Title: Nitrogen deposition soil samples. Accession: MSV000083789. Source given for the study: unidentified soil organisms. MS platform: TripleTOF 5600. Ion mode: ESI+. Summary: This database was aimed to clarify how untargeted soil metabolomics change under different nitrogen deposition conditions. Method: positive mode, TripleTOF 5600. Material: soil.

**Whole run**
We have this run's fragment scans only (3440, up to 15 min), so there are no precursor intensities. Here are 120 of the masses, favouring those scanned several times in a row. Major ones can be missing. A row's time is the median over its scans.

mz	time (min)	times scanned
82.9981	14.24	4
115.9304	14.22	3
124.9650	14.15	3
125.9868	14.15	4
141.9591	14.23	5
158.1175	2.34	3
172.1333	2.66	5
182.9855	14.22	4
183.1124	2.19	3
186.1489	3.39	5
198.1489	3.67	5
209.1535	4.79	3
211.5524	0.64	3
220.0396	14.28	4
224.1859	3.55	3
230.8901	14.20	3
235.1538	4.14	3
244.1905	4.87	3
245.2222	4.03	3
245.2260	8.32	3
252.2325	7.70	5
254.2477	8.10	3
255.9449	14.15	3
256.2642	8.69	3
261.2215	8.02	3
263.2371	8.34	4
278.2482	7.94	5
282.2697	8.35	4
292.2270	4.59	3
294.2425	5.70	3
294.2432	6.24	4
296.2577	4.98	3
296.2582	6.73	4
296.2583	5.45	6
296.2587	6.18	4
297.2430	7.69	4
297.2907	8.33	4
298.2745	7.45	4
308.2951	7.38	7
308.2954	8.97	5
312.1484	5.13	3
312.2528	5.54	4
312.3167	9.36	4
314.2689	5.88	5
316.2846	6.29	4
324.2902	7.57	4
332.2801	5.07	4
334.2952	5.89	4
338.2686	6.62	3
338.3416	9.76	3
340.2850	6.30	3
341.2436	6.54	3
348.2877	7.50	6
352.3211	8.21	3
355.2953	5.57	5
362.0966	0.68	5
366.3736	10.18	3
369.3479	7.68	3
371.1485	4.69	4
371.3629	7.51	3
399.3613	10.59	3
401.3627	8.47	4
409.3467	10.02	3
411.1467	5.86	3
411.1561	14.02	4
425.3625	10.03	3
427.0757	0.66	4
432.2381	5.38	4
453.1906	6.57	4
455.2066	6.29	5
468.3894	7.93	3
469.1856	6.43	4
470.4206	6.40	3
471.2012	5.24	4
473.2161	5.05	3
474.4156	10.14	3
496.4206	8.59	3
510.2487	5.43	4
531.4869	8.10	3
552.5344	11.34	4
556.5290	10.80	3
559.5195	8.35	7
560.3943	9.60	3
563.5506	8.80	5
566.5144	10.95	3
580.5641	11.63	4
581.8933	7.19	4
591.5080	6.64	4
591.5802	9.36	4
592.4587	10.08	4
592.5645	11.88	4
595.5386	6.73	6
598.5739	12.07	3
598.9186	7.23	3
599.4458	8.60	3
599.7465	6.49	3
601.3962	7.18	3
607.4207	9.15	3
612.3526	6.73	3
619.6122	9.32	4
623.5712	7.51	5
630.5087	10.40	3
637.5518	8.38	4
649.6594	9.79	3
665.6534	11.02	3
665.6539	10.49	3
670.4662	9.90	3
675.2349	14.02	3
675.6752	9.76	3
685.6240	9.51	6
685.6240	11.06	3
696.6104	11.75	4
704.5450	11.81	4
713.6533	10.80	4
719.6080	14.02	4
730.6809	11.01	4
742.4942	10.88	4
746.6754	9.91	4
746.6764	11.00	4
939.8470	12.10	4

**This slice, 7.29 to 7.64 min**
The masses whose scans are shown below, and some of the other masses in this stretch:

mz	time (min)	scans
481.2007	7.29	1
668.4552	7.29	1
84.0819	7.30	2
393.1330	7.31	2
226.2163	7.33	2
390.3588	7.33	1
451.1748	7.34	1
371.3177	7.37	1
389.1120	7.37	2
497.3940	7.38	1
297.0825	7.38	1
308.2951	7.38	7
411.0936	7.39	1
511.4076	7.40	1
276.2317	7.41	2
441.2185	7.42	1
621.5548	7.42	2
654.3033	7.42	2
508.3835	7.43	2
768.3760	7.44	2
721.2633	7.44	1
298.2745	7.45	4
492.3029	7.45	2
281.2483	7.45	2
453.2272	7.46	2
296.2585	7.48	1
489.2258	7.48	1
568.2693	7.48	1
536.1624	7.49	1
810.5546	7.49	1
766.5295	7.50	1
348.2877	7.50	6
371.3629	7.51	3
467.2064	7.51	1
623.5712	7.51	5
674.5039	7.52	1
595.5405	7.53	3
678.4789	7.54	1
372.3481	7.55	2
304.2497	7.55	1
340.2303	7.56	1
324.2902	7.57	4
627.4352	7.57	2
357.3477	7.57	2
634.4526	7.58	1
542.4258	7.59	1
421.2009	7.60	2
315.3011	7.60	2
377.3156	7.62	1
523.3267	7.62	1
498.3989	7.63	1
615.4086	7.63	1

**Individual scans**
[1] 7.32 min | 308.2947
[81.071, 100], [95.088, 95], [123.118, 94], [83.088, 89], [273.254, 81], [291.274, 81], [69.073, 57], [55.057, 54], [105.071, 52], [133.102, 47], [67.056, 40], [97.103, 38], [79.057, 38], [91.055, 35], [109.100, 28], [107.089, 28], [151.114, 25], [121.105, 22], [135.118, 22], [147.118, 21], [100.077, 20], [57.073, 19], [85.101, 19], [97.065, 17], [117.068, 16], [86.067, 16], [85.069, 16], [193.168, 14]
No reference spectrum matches. No formula scored well. Small ions: 135.118 C10H15+, 123.118 C9H15+, 105.071 C8H9+, 97.103 C7H13+, 91.055 C7H7+, 85.101 C6H13+, 81.071 C6H9+. Often a marker: 91.055 (benzyl or tropylium); isomers are possible.

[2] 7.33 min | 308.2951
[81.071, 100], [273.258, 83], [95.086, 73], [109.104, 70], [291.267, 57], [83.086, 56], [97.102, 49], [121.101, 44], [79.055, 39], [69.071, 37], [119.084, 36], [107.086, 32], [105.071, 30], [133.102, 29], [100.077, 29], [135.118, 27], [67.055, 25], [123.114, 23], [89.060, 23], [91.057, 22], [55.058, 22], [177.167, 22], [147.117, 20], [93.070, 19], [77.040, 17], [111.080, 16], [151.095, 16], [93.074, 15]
C20H38NO+; most likely C20H37NO as [M+H]+. No structure assigned.
Peaks:
  291.267 = C20H35O+ (loss of NH3)
  273.258 = C20H33+ (loss of H2O + NH3)
  147.117 = C11H15+
  135.118 = C10H15+
  133.102 = C10H13+
  121.101 = C9H13+
  111.080 = C7H11O+
  107.086 = C8H11+
  105.071 = C8H9+
  100.077 = C5H10NO+
  97.102 = C7H13+
  95.086 = C7H11+
  93.070 = C7H9+
  83.086 = C6H11+
  81.071 = C6H9+
  79.055 = C6H7+
  77.040 = C6H5+
  69.071 = C5H9+
  67.055 = C5H7+

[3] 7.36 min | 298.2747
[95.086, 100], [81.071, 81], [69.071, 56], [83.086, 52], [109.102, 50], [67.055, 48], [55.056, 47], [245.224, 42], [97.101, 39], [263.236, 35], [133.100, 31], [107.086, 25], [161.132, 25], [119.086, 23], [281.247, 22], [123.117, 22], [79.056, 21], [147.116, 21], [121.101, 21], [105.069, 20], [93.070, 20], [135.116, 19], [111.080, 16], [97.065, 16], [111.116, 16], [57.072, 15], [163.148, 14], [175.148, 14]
The ion is C18H36NO2+.
Peaks:
  281.247 = C18H33O2+ (loss of NH3)
  263.236 = C18H31O+ (loss of H2O + NH3)
  245.224 = C18H29+ (loss of 2 H2O + NH3)
  163.148 = C12H19+
  161.132 = C12H17+
  147.116 = C11H15+
  135.116 = C10H15+
  133.100 = C10H13+
  123.117 = C9H15+
  121.101 = C9H13+
  119.086 = C9H11+
  111.116 = C8H15+
  111.080 = C7H11O+
  109.102 = C8H13+
  107.086 = C8H11+
  105.069 = C8H9+
  97.101 = C7H13+
  97.065 = C6H9O+
  95.086 = C7H11+
  93.070 = C7H9+
  83.086 = C6H11+
  81.071 = C6H9+
  79.056 = C6H7+
  69.071 = C5H9+
  67.055 = C5H7+

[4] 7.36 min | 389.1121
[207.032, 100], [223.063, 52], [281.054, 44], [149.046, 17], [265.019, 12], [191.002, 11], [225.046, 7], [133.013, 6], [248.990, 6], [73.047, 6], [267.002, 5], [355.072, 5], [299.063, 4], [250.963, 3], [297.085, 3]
Likely siloxane background ion.

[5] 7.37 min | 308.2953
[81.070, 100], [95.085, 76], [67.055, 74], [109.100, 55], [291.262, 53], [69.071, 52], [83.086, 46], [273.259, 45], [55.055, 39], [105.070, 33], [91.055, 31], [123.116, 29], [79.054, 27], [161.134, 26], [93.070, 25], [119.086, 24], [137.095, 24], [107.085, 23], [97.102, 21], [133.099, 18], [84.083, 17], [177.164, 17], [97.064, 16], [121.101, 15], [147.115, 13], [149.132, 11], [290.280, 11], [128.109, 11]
The ion is C20H38NO+.
Peaks:
  273.259 = C20H33+ (loss of H2O + NH3)
  177.164 = C13H21+
  161.134 = C12H17+
  149.132 = C11H17+
  137.095 = C9H13O+
  123.116 = C9H15+
  121.101 = C9H13+
  119.086 = C9H11+
  109.100 = C8H13+
  107.085 = C8H11+
  105.070 = C8H9+
  97.102 = C7H13+
  97.064 = C6H9O+
  95.085 = C7H11+
  93.070 = C7H9+
  91.055 = C7H7+
  83.086 = C6H11+
  81.070 = C6H9+
  79.054 = C6H7+
  69.071 = C5H9+
  67.055 = C5H7+
  55.055 = C4H7+

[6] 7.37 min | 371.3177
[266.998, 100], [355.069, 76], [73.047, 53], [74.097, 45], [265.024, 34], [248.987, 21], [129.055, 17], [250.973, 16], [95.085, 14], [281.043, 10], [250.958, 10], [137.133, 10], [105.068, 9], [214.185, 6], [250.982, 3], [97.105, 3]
Likely siloxane background ion.

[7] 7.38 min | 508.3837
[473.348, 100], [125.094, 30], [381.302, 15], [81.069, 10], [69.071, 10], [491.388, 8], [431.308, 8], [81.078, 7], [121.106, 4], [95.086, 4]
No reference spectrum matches. No formula scored well. Precursor loses H2O + NH3 to 473.348. Small ions: 69.071 C5H9+.

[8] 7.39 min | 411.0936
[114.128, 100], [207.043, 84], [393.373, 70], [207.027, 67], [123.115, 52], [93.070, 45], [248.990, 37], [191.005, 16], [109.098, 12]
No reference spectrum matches. No formula scored well. Small ions: 114.128 C7H16N+, 93.070 C7H9+.

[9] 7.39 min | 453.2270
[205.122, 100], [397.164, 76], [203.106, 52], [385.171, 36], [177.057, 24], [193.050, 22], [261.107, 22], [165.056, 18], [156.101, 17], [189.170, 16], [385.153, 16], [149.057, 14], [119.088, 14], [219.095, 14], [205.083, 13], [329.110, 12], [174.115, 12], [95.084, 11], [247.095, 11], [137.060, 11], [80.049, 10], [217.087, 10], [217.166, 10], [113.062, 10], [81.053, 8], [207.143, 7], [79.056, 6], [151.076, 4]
C27H33O6+; most likely C27H32O6 as [M+H]+. No structure assigned.
Peaks:
  397.164 = C23H25O6+ (loss of C4H8)
  247.095 = C14H15O4+
  217.087 = C13H13O3+
  205.122 = C13H17O2+
  203.106 = C13H15O2+
  193.050 = C10H9O4+
  151.076 = C9H11O2+
  137.060 = C8H9O2+
  95.084 = C7H11+
Ranked candidates for C27H32O6 [M+H]+:
  C=CC(C)(C)c1cc(C2COc3cc(OC)c(CC=C(C)C)c(O)c3C2=O)c(OC)cc1O (in silico) 8%
  COc1cc(O)c(C2COc3c(CC=C(C)C)c(OC)cc(O)c3C2=O)cc1CC=C(C)C 6%
  something else 86%

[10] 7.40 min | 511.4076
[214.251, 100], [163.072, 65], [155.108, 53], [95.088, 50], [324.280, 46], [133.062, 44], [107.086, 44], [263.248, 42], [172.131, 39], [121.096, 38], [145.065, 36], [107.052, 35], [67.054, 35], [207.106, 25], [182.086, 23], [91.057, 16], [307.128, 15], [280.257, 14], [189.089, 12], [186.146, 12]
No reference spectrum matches. No formula scored well. Small ions: 155.108 C9H15O2+, 121.096 C4H13N2O2+, 107.086 C8H11+.

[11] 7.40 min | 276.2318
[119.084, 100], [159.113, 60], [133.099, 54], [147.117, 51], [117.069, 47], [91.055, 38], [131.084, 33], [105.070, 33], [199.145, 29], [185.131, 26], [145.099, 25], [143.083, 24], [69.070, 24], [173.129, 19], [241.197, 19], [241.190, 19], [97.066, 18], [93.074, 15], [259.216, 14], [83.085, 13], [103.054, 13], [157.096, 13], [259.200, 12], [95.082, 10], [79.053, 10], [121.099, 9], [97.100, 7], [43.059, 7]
The ion is C18H30NO+. A better scan would help confirm this.
Peaks:
  241.197 = C18H25+ (loss of H2O + NH3)
  147.117 = C11H15+
  119.084 = C9H11+
  117.069 = C9H9+
  105.070 = C8H9+
  103.054 = C8H7+
  97.100 = C7H13+
  97.066 = C6H9O+
  91.055 = C7H7+
  83.085 = C6H11+
  79.053 = C6H7+
  69.070 = C5H9+

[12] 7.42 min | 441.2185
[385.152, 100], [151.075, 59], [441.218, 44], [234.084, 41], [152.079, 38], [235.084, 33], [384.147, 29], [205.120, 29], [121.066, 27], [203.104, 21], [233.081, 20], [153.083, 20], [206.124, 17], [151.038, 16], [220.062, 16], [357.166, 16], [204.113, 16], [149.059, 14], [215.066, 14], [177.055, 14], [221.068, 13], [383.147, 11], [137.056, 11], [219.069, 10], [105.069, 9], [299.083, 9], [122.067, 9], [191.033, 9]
Best ion formula, uncertain: C26H31O6+. The selected precursor is its M+2 isotope peak.

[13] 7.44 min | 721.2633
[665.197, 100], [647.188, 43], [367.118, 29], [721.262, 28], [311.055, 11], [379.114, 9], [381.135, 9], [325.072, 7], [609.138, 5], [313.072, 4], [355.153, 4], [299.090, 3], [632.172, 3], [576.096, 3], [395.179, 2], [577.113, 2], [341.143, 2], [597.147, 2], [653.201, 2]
Best ion formula, uncertain: C42H41O11+.
Peaks:
  721.262 = C42H41O11+ (precursor)
  665.197 = C38H33O11+ (loss of C4H8)
  647.188 = C38H31O10+ (loss of C4H10O)
  609.138 = C34H25O11+
  381.135 = C22H21O6+
  367.118 = C21H19O6+
  325.072 = C18H13O6+
  313.072 = C17H13O6+
  311.055 = C17H11O6+

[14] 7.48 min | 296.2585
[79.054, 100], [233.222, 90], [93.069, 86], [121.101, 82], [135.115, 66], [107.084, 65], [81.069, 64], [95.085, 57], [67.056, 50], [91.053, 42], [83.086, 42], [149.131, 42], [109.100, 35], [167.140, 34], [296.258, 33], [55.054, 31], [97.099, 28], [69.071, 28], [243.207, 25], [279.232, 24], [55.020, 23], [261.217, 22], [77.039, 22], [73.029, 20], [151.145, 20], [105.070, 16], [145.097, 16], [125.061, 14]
The ion is C18H34NO2+.
Peaks:
  296.258 = C18H34NO2+ (precursor)
  279.232 = C18H31O2+ (loss of NH3)
  149.131 = C11H17+
  125.061 = C7H9O2+
  121.101 = C9H13+
  109.100 = C8H13+
  107.084 = C8H11+
  105.070 = C8H9+
  95.085 = C7H11+
  93.069 = C7H9+
  91.053 = C7H7+
  83.086 = C6H11+
  81.069 = C6H9+
  79.054 = C6H7+
  77.039 = C6H5+
  73.029 = C3H5O2+
  69.071 = C5H9+
  67.056 = C5H7+
  55.054 = C4H7+

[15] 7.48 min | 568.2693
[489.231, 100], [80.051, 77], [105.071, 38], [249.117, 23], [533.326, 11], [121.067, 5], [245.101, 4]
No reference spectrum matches. Candidate ion formulas, none certain: C35H38NO6+ 0.26. Small ions: 105.071 C8H9+, 80.051 C5H6N+.

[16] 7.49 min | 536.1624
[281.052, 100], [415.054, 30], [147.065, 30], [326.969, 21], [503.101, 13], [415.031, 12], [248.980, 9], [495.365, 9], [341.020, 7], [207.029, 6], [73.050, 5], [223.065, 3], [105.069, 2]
Likely siloxane background ion.

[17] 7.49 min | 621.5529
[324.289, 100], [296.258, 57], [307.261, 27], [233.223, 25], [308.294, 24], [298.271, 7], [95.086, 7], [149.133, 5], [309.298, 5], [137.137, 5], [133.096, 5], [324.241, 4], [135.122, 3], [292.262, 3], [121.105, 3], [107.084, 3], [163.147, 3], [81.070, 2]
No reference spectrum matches. No formula scored well. Small ions: 149.133 C11H17+, 95.086 C7H11+.

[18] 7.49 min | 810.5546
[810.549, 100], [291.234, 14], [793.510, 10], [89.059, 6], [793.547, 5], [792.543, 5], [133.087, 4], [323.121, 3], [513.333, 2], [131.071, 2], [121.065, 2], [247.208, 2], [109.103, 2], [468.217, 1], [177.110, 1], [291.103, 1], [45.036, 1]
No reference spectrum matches. No formula scored well. Precursor loses H2O to 792.543. Small ions: 89.059 C4H9O2+. Often a marker: 89.059 (polyethylene glycol unit); isomers are possible.

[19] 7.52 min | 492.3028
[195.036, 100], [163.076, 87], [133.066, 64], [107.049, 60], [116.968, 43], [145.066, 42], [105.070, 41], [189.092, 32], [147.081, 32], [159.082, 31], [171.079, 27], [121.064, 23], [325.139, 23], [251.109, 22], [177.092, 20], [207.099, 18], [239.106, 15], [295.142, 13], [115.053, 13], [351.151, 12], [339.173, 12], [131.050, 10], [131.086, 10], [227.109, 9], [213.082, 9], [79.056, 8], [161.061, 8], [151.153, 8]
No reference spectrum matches. No formula scored well. Small ions: 131.086 C10H11+, 105.070 C8H9+.

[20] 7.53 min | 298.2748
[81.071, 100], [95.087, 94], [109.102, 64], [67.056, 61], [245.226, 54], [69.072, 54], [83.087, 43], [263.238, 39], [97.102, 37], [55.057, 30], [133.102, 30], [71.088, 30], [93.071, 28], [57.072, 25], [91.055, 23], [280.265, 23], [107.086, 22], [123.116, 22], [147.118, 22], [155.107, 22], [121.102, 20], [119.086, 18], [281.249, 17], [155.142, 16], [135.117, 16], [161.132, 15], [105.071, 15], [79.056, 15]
The ion is C18H36NO2+.
Peaks:
  281.249 = C18H33O2+ (loss of NH3)
  280.265 = C18H34NO+ (loss of H2O)
  263.238 = C18H31O+ (loss of H2O + NH3)
  245.226 = C18H29+ (loss of 2 H2O + NH3)
  161.132 = C12H17+
  155.142 = C10H19O+
  155.107 = C9H15O2+
  147.118 = C11H15+
  135.117 = C10H15+
  133.102 = C10H13+
  123.116 = C9H15+
  121.102 = C9H13+
  119.086 = C9H11+
  109.102 = C8H13+
  107.086 = C8H11+
  105.071 = C8H9+
  97.102 = C7H13+
  95.087 = C7H11+
  93.071 = C7H9+
  91.055 = C7H7+
  83.087 = C6H11+
  81.071 = C6H9+

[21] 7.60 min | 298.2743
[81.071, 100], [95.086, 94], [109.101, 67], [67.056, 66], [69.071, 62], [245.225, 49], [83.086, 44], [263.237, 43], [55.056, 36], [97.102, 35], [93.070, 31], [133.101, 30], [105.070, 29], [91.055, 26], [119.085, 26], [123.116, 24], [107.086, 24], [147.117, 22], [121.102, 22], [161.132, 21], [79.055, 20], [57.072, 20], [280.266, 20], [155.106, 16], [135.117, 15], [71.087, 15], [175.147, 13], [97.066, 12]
The ion is C18H36NO2+.
Peaks:
  280.266 = C18H34NO+ (loss of H2O)
  263.237 = C18H31O+ (loss of H2O + NH3)
  245.225 = C18H29+ (loss of 2 H2O + NH3)
  161.132 = C12H17+
  155.106 = C9H15O2+
  147.117 = C11H15+
  135.117 = C10H15+
  133.101 = C10H13+
  123.116 = C9H15+
  121.102 = C9H13+
  119.085 = C9H11+
  109.101 = C8H13+
  107.086 = C8H11+
  105.070 = C8H9+
  97.102 = C7H13+
  97.066 = C6H9O+
  95.086 = C7H11+
  93.070 = C7H9+
  91.055 = C7H7+
  83.086 = C6H11+
  81.071 = C6H9+
  79.055 = C6H7+
  69.071 = C5H9+
  67.056 = C5H7+

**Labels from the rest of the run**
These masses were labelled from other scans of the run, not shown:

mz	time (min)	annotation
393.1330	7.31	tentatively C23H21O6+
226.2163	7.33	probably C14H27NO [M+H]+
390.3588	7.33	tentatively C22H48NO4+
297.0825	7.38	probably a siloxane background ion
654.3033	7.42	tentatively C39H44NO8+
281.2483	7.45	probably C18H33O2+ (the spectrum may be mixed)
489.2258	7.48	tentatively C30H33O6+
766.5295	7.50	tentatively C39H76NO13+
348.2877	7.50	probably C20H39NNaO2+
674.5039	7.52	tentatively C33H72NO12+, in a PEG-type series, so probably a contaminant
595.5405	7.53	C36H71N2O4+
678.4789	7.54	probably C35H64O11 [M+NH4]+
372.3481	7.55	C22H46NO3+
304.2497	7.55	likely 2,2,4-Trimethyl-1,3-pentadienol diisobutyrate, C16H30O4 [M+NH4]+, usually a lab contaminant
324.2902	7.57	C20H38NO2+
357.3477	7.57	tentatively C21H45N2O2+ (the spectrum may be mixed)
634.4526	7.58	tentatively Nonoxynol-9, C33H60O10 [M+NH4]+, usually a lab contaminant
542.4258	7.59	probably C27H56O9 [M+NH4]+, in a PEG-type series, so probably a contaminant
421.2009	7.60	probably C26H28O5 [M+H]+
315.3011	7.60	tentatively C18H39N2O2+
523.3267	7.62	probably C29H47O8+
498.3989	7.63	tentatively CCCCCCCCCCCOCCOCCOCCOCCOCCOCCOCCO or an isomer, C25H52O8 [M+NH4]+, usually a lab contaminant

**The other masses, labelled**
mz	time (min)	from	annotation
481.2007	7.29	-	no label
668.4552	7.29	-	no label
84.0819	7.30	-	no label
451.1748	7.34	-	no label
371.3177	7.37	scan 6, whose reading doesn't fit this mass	no label
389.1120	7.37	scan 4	probably a siloxane background ion
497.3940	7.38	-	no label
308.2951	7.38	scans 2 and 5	probably C20H37NO [M+H]+
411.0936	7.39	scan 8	no label
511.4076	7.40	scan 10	no label
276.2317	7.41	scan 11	probably C18H30NO+
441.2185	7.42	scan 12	perhaps an isotope peak of C26H31O6+
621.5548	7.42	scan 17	no label
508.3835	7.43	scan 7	no label
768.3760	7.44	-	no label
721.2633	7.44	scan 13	tentatively C42H41O11+
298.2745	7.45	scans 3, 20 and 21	C18H36NO2+
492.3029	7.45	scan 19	no label
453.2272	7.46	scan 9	probably C27H32O6 [M+H]+
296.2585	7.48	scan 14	C18H34NO2+
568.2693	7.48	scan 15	no label
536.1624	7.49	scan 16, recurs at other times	probably a siloxane background ion (perhaps background, or a peak's tail)
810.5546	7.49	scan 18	no label
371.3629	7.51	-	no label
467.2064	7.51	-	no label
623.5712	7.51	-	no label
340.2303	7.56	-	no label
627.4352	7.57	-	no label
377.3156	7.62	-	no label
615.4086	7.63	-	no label